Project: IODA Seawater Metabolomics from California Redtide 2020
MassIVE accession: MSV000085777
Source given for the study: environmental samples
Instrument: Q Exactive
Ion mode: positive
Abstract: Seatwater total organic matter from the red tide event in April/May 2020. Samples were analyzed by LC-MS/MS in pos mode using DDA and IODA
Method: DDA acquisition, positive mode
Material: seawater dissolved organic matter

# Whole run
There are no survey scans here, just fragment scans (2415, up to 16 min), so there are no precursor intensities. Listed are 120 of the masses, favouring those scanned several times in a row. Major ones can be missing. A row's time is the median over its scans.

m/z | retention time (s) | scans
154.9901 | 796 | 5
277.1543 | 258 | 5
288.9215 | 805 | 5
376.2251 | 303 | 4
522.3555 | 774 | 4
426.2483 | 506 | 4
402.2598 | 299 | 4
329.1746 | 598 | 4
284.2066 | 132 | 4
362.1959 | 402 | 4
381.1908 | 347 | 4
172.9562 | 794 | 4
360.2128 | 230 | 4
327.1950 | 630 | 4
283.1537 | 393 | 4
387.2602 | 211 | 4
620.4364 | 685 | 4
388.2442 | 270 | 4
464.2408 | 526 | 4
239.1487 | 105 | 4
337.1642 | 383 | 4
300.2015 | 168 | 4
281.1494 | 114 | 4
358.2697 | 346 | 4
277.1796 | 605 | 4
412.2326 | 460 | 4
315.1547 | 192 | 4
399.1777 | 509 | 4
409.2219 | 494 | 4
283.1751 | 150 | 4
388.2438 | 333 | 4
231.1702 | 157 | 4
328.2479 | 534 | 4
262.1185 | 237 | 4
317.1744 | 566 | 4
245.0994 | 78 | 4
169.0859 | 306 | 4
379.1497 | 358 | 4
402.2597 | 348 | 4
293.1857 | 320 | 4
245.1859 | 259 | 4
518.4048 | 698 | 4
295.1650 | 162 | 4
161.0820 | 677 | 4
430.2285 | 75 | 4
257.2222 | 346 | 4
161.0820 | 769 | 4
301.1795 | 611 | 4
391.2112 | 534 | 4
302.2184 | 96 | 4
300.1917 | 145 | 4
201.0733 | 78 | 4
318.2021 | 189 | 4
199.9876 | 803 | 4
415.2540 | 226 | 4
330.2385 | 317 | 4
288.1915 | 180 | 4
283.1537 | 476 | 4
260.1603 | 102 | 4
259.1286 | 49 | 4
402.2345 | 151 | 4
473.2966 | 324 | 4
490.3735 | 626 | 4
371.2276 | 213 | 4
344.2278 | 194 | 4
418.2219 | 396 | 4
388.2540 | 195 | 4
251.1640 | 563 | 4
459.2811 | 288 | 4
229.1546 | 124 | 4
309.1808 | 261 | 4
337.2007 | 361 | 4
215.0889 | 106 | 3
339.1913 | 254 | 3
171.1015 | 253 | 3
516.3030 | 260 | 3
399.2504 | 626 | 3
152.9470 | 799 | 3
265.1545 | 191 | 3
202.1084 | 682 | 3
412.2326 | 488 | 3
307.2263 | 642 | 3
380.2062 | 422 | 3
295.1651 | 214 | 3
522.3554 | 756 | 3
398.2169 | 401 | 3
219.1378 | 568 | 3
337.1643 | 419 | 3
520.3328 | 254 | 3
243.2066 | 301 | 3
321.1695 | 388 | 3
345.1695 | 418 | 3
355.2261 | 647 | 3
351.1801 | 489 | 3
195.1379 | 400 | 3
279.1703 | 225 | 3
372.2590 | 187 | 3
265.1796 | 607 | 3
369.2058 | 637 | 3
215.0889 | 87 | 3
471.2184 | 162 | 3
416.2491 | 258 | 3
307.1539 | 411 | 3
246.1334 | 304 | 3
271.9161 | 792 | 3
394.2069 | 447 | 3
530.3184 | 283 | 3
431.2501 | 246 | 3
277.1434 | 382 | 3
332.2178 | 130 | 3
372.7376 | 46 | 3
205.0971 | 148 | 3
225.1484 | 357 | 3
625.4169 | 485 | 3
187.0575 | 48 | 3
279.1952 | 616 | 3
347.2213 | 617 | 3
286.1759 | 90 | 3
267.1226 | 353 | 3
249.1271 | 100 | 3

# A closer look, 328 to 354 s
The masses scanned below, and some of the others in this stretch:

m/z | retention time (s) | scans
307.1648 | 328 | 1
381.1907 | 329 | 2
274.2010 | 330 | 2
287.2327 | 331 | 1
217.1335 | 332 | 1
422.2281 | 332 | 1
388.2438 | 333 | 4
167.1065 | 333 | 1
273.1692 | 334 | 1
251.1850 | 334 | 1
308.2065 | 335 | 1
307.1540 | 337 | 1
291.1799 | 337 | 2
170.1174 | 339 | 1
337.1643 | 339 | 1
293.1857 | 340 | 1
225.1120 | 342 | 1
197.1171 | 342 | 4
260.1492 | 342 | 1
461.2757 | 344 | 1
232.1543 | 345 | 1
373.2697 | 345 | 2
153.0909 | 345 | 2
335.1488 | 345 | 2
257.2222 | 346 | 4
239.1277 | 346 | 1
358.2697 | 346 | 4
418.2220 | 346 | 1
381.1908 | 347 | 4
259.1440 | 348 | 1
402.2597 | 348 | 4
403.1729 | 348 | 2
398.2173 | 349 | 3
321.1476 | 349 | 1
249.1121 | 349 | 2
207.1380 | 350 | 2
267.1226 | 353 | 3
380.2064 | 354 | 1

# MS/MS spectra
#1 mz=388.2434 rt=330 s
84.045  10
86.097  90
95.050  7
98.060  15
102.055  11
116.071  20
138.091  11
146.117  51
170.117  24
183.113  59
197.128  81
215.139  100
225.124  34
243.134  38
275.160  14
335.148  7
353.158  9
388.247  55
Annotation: Candidate ion formulas, none certain: C18H34N3O6+, score 0.30. Fragments with one fitting formula: 170.117 C9H16NO2+, 146.117 C7H16NO2+, 138.091 C8H12NO+, 116.071 C5H10NO2+, 102.055 C4H8NO2+, 98.060 C5H8NO+, 95.050 C6H7O+, 86.097 C5H12N+, 84.045 C4H6NO+. Commonly read as 86.097 (leucine or isoleucine immonium), though other structures fit.

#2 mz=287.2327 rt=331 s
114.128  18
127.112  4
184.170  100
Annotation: Tentatively carboxymethyl-dimethyl-[3-(octanoylamino)propyl]azanium, CCCCCCCC(=O)NCCC[N+](C)(C)CC(=O)[O-] or a related isomer (C15H30N2O3, [M+H]+). (p = 0.50).
Ranked candidates for C15H30N2O3 [M+H]+: carboxymethyl-dimethyl-[3-(octanoylamino)propyl]azanium, CCCCCCCC(=O)NCCC[N+](C)(C)CC(=O)[O-]: 0.40; none of these: 0.60
Peaks: 114.128: C7H16N+; 127.112: C8H15O+; 184.170: C11H22NO+

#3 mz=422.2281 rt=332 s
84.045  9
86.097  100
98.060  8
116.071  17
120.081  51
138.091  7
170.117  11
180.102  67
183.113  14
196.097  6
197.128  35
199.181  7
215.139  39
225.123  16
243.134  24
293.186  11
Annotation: C21H32N3O6+; most likely C21H31N3O6 as [M+H]+. No structure assigned. (p = 0.99). Likely class: Polypeptides.
Peaks: 84.045: C4H6NO+; 86.097: C5H12N+; 98.060: C5H8NO+; 116.071: C5H10NO2+; 120.081: C8H10N+; 138.091: C8H12NO+; 170.117: C9H16NO2+; 180.102: C10H14NO2+; 183.113: C9H15N2O2+; 196.097: C10H14NO3+; 197.128: C10H17N2O2+; 199.181: C11H23N2O+; 215.139: C10H19N2O3+; 225.123: C11H17N2O3+; 243.134: C11H19N2O4+; 293.186: C16H25N2O3+

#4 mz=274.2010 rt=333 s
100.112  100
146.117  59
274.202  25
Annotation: Ion formula C14H28NO4+; adduct and structure open. (p = 0.99).
Peaks: 100.112: C6H14N+; 146.117: C7H16NO2+; 274.202: C14H28NO4+ precursor

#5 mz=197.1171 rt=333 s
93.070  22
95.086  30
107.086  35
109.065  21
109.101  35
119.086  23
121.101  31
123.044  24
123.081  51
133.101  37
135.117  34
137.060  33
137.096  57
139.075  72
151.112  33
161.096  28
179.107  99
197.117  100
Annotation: Ion formula C11H17O3+; adduct and structure open. (p = 0.99).
Peaks: 93.070: C7H9+; 95.086: C7H11+; 107.086: C8H11+ loss of C3H6O3; 109.065: C7H9O+ loss of C4H8O2; 109.101: C8H13+ loss of C3H4O3; 119.086: C9H11+ loss of C2H6O3; 123.044: C7H7O2+ loss of C4H10O; 123.081: C8H11O+ loss of C3H6O2; 135.117: C10H15+ loss of CH2O3; 137.060: C8H9O2+ loss of C3H8O; 137.096: C9H13O+ loss of C2H4O2; 139.075: C8H11O2+ loss of C3H6O; 151.112: C10H15O+ loss of CH2O2; 161.096: C11H13O+ loss of 2 H2O; 179.107: C11H15O2+ loss of H2O; 197.117: C11H17O3+ precursor

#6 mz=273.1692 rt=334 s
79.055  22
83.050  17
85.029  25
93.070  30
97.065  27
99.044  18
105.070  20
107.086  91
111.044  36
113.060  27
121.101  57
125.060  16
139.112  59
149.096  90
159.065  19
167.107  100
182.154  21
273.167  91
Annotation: Candidate ion formulas, none certain: C14H25O5+, score 0.83. The first would be C14H24O5 as [M+H]+. Assuming C14H25O5+: fragments: 167.107 C10H15O2+, 159.065 C7H11O4+, 149.096 C10H13O+, 139.112 C9H15O+, 125.060 C7H9O2+, 113.060 C6H9O2+, 111.044 C6H7O2+, 107.086 C8H11+, 105.070 C8H9+, 99.044 C5H7O2+, 97.065 C6H9O+, 93.070 C7H9+, 85.029 C4H5O2+, 83.050 C5H7O+, 79.055 C6H7+.

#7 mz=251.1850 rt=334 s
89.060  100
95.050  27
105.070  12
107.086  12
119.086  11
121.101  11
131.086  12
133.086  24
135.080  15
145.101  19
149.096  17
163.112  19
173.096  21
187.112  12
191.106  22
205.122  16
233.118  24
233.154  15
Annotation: Tentatively Tetraethyleneglycol monobutyl ether, CCCCOCCOCCOCCOCCO or a related isomer (C12H26O5, [M+H]+). (p = 0.55). Likely class: Organooxygen compounds.
Ranked candidates for C12H26O5 [M+H]+: Tetraethyleneglycol monobutyl ether, CCCCOCCOCCOCCOCCO: 0.40; none of these: 0.60
Peaks: 89.060: C4H9O2+; 95.050: C6H7O+; 105.070: C8H9+; 107.086: C8H11+; 119.086: C9H11+; 149.096: C10H13O+; 163.112: C11H15O+

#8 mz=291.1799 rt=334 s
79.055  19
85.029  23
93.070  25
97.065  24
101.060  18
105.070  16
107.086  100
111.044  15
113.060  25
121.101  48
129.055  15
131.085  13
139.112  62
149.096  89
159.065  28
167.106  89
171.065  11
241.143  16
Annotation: C14H27O6+; most likely C14H26O6 as [M+H]+. No structure assigned. (p = 0.88).
Peaks: 79.055: C6H7+; 85.029: C4H5O2+; 93.070: C7H9+; 97.065: C6H9O+; 101.060: C5H9O2+; 105.070: C8H9+; 107.086: C8H11+; 111.044: C6H7O2+; 113.060: C6H9O2+; 129.055: C6H9O3+; 139.112: C9H15O+; 149.096: C10H13O+; 159.065: C7H11O4+; 241.143: C13H21O4+

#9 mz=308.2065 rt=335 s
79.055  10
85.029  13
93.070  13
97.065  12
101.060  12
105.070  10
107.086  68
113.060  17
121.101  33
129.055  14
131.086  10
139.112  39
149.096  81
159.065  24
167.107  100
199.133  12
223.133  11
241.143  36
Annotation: Elutes with scan 8, and the two masses fit one molecule, C14H26O6, as [M+H]+ there and [M+NH4]+ here. That would make the ion C14H30NO6+.
Peaks: 79.055: C6H7+; 85.029: C4H5O2+; 93.070: C7H9+; 97.065: C6H9O+; 101.060: C5H9O2+; 105.070: C8H9+; 107.086: C8H11+; 113.060: C6H9O2+; 129.055: C6H9O3+; 139.112: C9H15O+; 149.096: C10H13O+; 159.065: C7H11O4+; 167.107: C10H15O2+; 199.133: C11H19O3+; 223.133: C13H19O3+; 241.143: C13H21O4+

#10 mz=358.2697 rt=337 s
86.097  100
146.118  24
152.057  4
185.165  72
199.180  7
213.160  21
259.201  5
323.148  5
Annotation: Tentatively Leu-Leu-Ile, CCC(C)C(NC(=O)C(CC(C)C)NC(=O)C(N)CC(C)C)C(=O)O or a related isomer (C18H35N3O4, [M+H]+). (p = 0.51). Likely class: Polypeptides.
Peaks: 86.097: C5H12N+; 146.118: C7H16NO2+; 185.165: C10H21N2O+; 199.180: C11H23N2O+; 213.160: C11H21N2O2+; 259.201: C13H27N2O3+ loss of C5H9NO

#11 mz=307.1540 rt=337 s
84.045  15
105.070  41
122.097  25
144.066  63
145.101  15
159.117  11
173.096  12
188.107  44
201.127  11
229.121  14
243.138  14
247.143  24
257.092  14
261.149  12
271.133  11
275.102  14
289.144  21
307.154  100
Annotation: Precursor loses H2O to 289.144, 2 H2O to 271.133, CH2O2 to 261.149, CH2O2 + H2O to 243.138. Fragments with one fitting formula: 159.117 C12H15+, 144.066 C6H10NO3+, 122.097 C8H12N+, 105.070 C8H9+.

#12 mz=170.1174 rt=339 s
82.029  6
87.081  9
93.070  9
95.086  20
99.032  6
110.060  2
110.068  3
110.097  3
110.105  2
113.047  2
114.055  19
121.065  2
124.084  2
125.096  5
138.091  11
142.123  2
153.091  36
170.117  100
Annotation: Ion formula C9H16NO2+; adduct and structure open. (p = 1.00).
Peaks: 82.029: C4H4NO+ loss of C5H12O; 87.081: C5H11O+ loss of C4H5NO; 93.070: C7H9+ loss of C2H7NO2; 95.086: C7H11+ loss of C2H5NO2; 110.060: C6H8NO+ loss of C3H8O; 110.097: C7H12N+ loss of C2H4O2; 114.055: C5H8NO2+ loss of C4H8; 121.065: C8H9O+; 125.096: C8H13O+ loss of CH3NO; 138.091: C8H12NO+ loss of CH4O; 142.123: C8H16NO+ loss of CO; 153.091: C9H13O2+ loss of NH3; 170.117: C9H16NO2+ precursor

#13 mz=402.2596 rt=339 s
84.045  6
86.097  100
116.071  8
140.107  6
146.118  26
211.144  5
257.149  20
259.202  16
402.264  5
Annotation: C19H36N3O6+; most likely C19H35N3O6 as [M+H]+. No structure assigned. (p = 0.98).
Peaks: 84.045: C4H6NO+; 86.097: C5H12N+; 116.071: C5H10NO2+; 140.107: C8H14NO+; 146.118: C7H16NO2+; 211.144: C11H19N2O2+; 257.149: C12H21N2O4+; 259.202: C13H27N2O3+; 402.264: C19H36N3O6+ precursor

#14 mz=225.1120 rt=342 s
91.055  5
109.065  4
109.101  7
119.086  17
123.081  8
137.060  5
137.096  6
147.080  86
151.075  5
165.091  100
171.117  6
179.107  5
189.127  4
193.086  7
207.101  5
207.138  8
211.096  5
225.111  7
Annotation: Ion formula C12H17O4+; adduct and structure open. (p = 1.00).
Peaks: 91.055: C7H7+; 109.065: C7H9O+; 109.101: C8H13+; 119.086: C9H11+; 123.081: C8H11O+; 137.060: C8H9O2+ loss of C4H8O2; 137.096: C9H13O+ loss of C3H4O3; 147.080: C10H11O+ loss of C2H6O3; 151.075: C9H11O2+ loss of C3H6O2; 165.091: C10H13O2+ loss of C2H4O2; 179.107: C11H15O2+ loss of CH2O2; 193.086: C11H13O3+ loss of CH4O; 211.096: C11H15O4+ loss of CH2; 225.111: C12H17O4+ precursor

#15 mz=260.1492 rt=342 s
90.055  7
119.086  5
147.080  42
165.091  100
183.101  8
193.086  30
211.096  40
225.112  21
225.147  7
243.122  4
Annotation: Ion formula C12H22NO5+; adduct and structure open. (p = 1.00).
Peaks: 119.086: C9H11+; 147.080: C10H11O+; 165.091: C10H13O2+; 183.101: C10H15O3+ loss of C2H7NO2; 193.086: C11H13O3+; 211.096: C11H15O4+; 225.112: C12H17O4+ loss of H2O + NH3; 243.122: C12H19O5+ loss of NH3

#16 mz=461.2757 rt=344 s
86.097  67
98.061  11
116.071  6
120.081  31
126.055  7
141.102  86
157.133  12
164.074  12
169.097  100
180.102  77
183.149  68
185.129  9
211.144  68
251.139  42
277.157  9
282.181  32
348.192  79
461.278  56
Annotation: C24H37N4O5+; most likely C24H36N4O5 as [M+H]+. No structure assigned. (p = 0.93). Likely class: Polypeptides.
Ranked candidates for C24H36N4O5 [M+H]+: COC(=O)C(Cc1ccccc1)NC(=O)C(C)NC(=O)C1CCCN1C(=O)C(N)CC(C)C (in silico): 0.10; CCC(C)C(N)C(=O)N1CCCC1C(=O)NC(C)C(=O)NC(Cc1ccccc1)C(=O)OC (in silico): 0.05; none of these: 0.85
Peaks: 86.097: C5H12N+; 98.061: C5H8NO+; 116.071: C5H10NO2+; 120.081: C8H10N+; 126.055: C6H8NO2+; 141.102: C7H13N2O+; 157.133: C8H17N2O+; 169.097: C8H13N2O2+; 180.102: C10H14NO2+; 183.149: C10H19N2O+; 185.129: C9H17N2O2+; 211.144: C11H19N2O2+; 251.139: C13H19N2O3+; 282.181: C14H24N3O3+; 348.192: C18H26N3O4+; 461.278: C24H37N4O5+ precursor

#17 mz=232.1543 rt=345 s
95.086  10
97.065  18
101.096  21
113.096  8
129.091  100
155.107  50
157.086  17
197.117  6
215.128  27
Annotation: Ion formula C11H22NO4+; adduct and structure open. (p = 1.00).
Peaks: 95.086: C7H11+; 97.065: C6H9O+; 101.096: C6H13O+; 113.096: C7H13O+; 129.091: C7H13O2+; 155.107: C9H15O2+ loss of C2H7NO2; 157.086: C8H13O3+ loss of C3H9NO; 197.117: C11H17O3+ loss of H2O + NH3; 215.128: C11H19O4+ loss of NH3

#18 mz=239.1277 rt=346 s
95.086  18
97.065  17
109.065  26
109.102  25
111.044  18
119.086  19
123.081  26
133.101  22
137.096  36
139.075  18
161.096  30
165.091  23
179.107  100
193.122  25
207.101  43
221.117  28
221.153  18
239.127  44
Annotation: Ion formula C13H19O4+; adduct and structure open. (p = 1.00).
Peaks: 95.086: C7H11+; 97.065: C6H9O+; 109.065: C7H9O+; 109.102: C8H13+; 111.044: C6H7O2+; 119.086: C9H11+; 123.081: C8H11O+; 137.096: C9H13O+; 139.075: C8H11O2+; 161.096: C11H13O+ loss of C2H6O3; 165.091: C10H13O2+ loss of C3H6O2; 179.107: C11H15O2+ loss of C2H4O2; 193.122: C12H17O2+ loss of CH2O2; 207.101: C12H15O3+ loss of CH4O; 221.117: C13H17O3+ loss of H2O; 239.127: C13H19O4+ precursor

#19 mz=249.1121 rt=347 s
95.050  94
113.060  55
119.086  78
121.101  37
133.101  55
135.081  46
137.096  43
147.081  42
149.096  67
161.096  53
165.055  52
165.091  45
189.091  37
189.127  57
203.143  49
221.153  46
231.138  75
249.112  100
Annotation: Ion formula C14H17O4+; adduct and structure open. (p = 0.99).
Peaks: 95.050: C6H7O+; 113.060: C6H9O2+; 119.086: C9H11+; 137.096: C9H13O+; 147.081: C10H11O+; 149.096: C10H13O+; 161.096: C11H13O+ loss of C3H4O3; 165.055: C9H9O3+ loss of C5H8O; 165.091: C10H13O2+ loss of C4H4O2; 189.091: C12H13O2+ loss of C2H4O2; 249.112: C14H17O4+ precursor

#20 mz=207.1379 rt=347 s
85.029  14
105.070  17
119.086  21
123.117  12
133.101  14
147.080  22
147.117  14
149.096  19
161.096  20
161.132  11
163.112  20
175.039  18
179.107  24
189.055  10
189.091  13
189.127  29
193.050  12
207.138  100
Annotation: Ion formula C13H19O2+; adduct and structure open. (p = 1.00).
Peaks: 85.029: C4H5O2+; 105.070: C8H9+; 119.086: C9H11+ loss of C4H8O2; 123.117: C9H15+ loss of C4H4O2; 147.080: C10H11O+ loss of C3H8O; 147.117: C11H15+ loss of C2H4O2; 149.096: C10H13O+ loss of C3H6O; 161.096: C11H13O+ loss of C2H6O; 161.132: C12H17+ loss of CH2O2; 163.112: C11H15O+ loss of C2H4O; 179.107: C11H15O2+ loss of C2H4; 189.127: C13H17O+ loss of H2O; 207.138: C13H19O2+ precursor

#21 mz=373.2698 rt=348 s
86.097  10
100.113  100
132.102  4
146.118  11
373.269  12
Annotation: C19H37N2O5+; most likely C19H36N2O5 as [M+H]+. No structure assigned. (p = 0.93).
Peaks: 86.097: C5H12N+; 100.113: C6H14N+; 132.102: C6H14NO2+; 146.118: C7H16NO2+; 373.269: C19H37N2O5+ precursor

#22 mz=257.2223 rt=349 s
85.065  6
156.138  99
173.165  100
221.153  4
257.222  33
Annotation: C14H29N2O2+; most likely C14H28N2O2 as [M+H]+. No structure assigned. (p = 0.97).
Ranked candidates for C14H28N2O2 [M+H]+: 3-methyl-N-[4-(3-methylbutanoylamino)butyl]butanamide, CC(C)CC(=O)NCCCCNC(=O)CC(C)C: 0.10; none of these: 0.90
Peaks: 85.065: C5H9O+; 156.138: C9H18NO+; 173.165: C9H21N2O+ loss of C5H8O; 257.222: C14H29N2O2+ precursor

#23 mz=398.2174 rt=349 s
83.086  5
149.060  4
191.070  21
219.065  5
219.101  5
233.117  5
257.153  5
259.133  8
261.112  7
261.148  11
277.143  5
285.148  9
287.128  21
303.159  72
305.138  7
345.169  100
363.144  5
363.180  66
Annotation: C20H32NO7+; most likely C20H28O7 as [M+NH4]+. No structure assigned. (p = 0.98).
Peaks: 83.086: C6H11+; 149.060: C9H9O2+; 191.070: C11H11O3+; 219.101: C13H15O3+; 233.117: C14H17O3+; 257.153: C17H21O2+; 261.148: C16H21O3+; 277.143: C16H21O4+; 285.148: C18H21O3+; 287.128: C17H19O4+; 303.159: C18H23O4+; 305.138: C17H21O5+; 345.169: C20H25O5+ loss of 2 H2O + NH3; 363.180: C20H27O6+ loss of H2O + NH3

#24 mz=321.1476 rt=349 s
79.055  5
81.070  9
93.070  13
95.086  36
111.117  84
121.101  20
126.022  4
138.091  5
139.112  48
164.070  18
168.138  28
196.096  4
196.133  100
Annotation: Tentative composition C13H25N2O5S+. (p = 0.70). Likely class: Carboxylic acids and derivatives.
Ranked candidates for C13H24N2O5S [M+H]+: CCCCCCC=CC(=O)NCC(=O)NCCS(=O)(=O)O (in silico): 0.14; none of these: 0.86
Peaks: 79.055: C6H7+; 81.070: C6H9+; 93.070: C7H9+; 95.086: C7H11+; 111.117: C8H15+; 126.022: C2H8NO3S+; 138.091: C8H12NO+; 139.112: C9H15O+; 164.070: C9H10NO2+; 168.138: C10H18NO+; 196.096: C10H14NO3+; 196.133: C11H18NO2+

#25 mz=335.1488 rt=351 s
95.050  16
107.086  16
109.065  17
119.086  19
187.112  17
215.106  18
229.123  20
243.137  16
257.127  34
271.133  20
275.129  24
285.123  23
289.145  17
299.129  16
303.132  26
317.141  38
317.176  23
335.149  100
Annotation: C18H23O6+; most likely C18H22O6 as [M+H]+. No structure assigned. (p = 0.83).
Peaks: 95.050: C6H7O+; 107.086: C8H11+; 109.065: C7H9O+; 119.086: C9H11+; 187.112: C13H15O+; 215.106: C14H15O2+; 229.123: C15H17O2+; 271.133: C17H19O3+ loss of CH2O2 + H2O; 299.129: C18H19O4+ loss of 2 H2O; 335.149: C18H23O6+ precursor

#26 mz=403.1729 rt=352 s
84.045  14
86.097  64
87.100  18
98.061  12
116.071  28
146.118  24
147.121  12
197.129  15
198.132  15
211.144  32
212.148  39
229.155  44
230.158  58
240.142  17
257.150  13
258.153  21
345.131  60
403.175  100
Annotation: Appears at about the same time as scan 23, and together they fit one molecule, C20H28O7, as [M+NH4]+ there and [M+Na]+ here. Without that clue: Fragments with one fitting formula: 146.118 C7H16NO2+, 116.071 C5H10NO2+, 98.061 C5H8NO+.

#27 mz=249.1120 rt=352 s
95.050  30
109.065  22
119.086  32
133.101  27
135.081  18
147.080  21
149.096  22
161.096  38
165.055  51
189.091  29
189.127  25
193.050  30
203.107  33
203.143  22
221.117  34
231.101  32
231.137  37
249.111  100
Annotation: Ion formula C14H17O4+; adduct and structure open. (p = 0.99).
Peaks: 95.050: C6H7O+; 109.065: C7H9O+; 119.086: C9H11+; 147.080: C10H11O+; 149.096: C10H13O+; 161.096: C11H13O+ loss of C3H4O3; 165.055: C9H9O3+ loss of C5H8O; 189.091: C12H13O2+ loss of C2H4O2; 193.050: C10H9O4+ loss of C4H8; 203.107: C13H15O2+ loss of CH2O2; 221.117: C13H17O3+ loss of CO; 231.101: C14H15O3+ loss of H2O; 249.111: C14H17O4+ precursor

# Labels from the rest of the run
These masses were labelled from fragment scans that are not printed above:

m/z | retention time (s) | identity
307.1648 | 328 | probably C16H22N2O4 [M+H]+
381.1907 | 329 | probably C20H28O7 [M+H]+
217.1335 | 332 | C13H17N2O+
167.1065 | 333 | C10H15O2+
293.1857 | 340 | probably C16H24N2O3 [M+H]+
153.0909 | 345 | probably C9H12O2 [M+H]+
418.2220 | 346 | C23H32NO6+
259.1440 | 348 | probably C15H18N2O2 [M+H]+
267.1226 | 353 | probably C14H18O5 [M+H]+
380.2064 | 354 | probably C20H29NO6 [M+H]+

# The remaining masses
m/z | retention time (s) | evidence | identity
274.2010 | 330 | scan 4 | C14H28NO4+
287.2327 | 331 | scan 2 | tentatively carboxymethyl-dimethyl-[3-(octanoylamino)propyl]azanium or an isomer, C15H30N2O3 [M+H]+, usually a lab contaminant
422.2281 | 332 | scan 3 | probably C21H31N3O6 [M+H]+
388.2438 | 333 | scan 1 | not assigned
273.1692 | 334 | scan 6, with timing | probably [M+H-H2O]+ of the molecule that gives 291.1799 (C14H26O6)
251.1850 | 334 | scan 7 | tentatively Tetraethyleneglycol monobutyl ether or an isomer, C12H26O5 [M+H]+, usually a lab contaminant
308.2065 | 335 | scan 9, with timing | probably [M+NH4]+ of the molecule that gives 291.1799 (C14H26O6)
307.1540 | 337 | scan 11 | not assigned
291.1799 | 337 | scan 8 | probably C14H26O6 [M+H]+
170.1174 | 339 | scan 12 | C9H16NO2+
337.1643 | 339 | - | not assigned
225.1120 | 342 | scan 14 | C12H17O4+
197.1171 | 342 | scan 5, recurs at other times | C11H17O3+ (perhaps background, or a peak's tail)
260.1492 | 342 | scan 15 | C12H22NO5+
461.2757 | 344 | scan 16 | probably C24H36N4O5 [M+H]+
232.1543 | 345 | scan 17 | C11H22NO4+
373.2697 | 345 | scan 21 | probably C19H36N2O5 [M+H]+
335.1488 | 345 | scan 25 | probably C18H22O6 [M+H]+
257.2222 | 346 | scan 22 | probably C14H28N2O2 [M+H]+
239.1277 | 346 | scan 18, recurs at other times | C13H19O4+ (perhaps background, or a peak's tail)
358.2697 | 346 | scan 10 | tentatively Leu-Leu-Ile or an isomer, C18H35N3O4 [M+H]+
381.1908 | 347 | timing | probably [M+H]+ of the molecule that gives 398.2173 (C20H28O7)
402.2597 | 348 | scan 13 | probably C19H35N3O6 [M+H]+
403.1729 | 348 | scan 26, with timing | probably [M+Na]+ of the molecule that gives 398.2173 (C20H28O7)
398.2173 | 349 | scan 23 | probably C20H28O7 [M+NH4]+
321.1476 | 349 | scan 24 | tentatively C13H25N2O5S+
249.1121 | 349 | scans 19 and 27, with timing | probably [M+H-H2O]+ of the molecule that gives 267.1226 (C14H18O5)
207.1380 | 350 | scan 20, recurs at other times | C13H19O2+ (perhaps background, or a peak's tail)

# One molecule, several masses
- At 337 s, 3 masses probably come from one molecule, C14H26O6: 291.1799 [M+H]+, 308.2065 [M+NH4]+ and 273.1692 [M+H-H2O]+.
- At 349 s, 3 masses probably come from one molecule, C20H28O7: 398.2173 [M+NH4]+, 381.1908 [M+H]+ and 403.1729 [M+Na]+.
- At 353 s, 2 masses probably come from one molecule, C14H18O5: 267.1226 [M+H]+ and 249.1121 [M+H-H2O]+.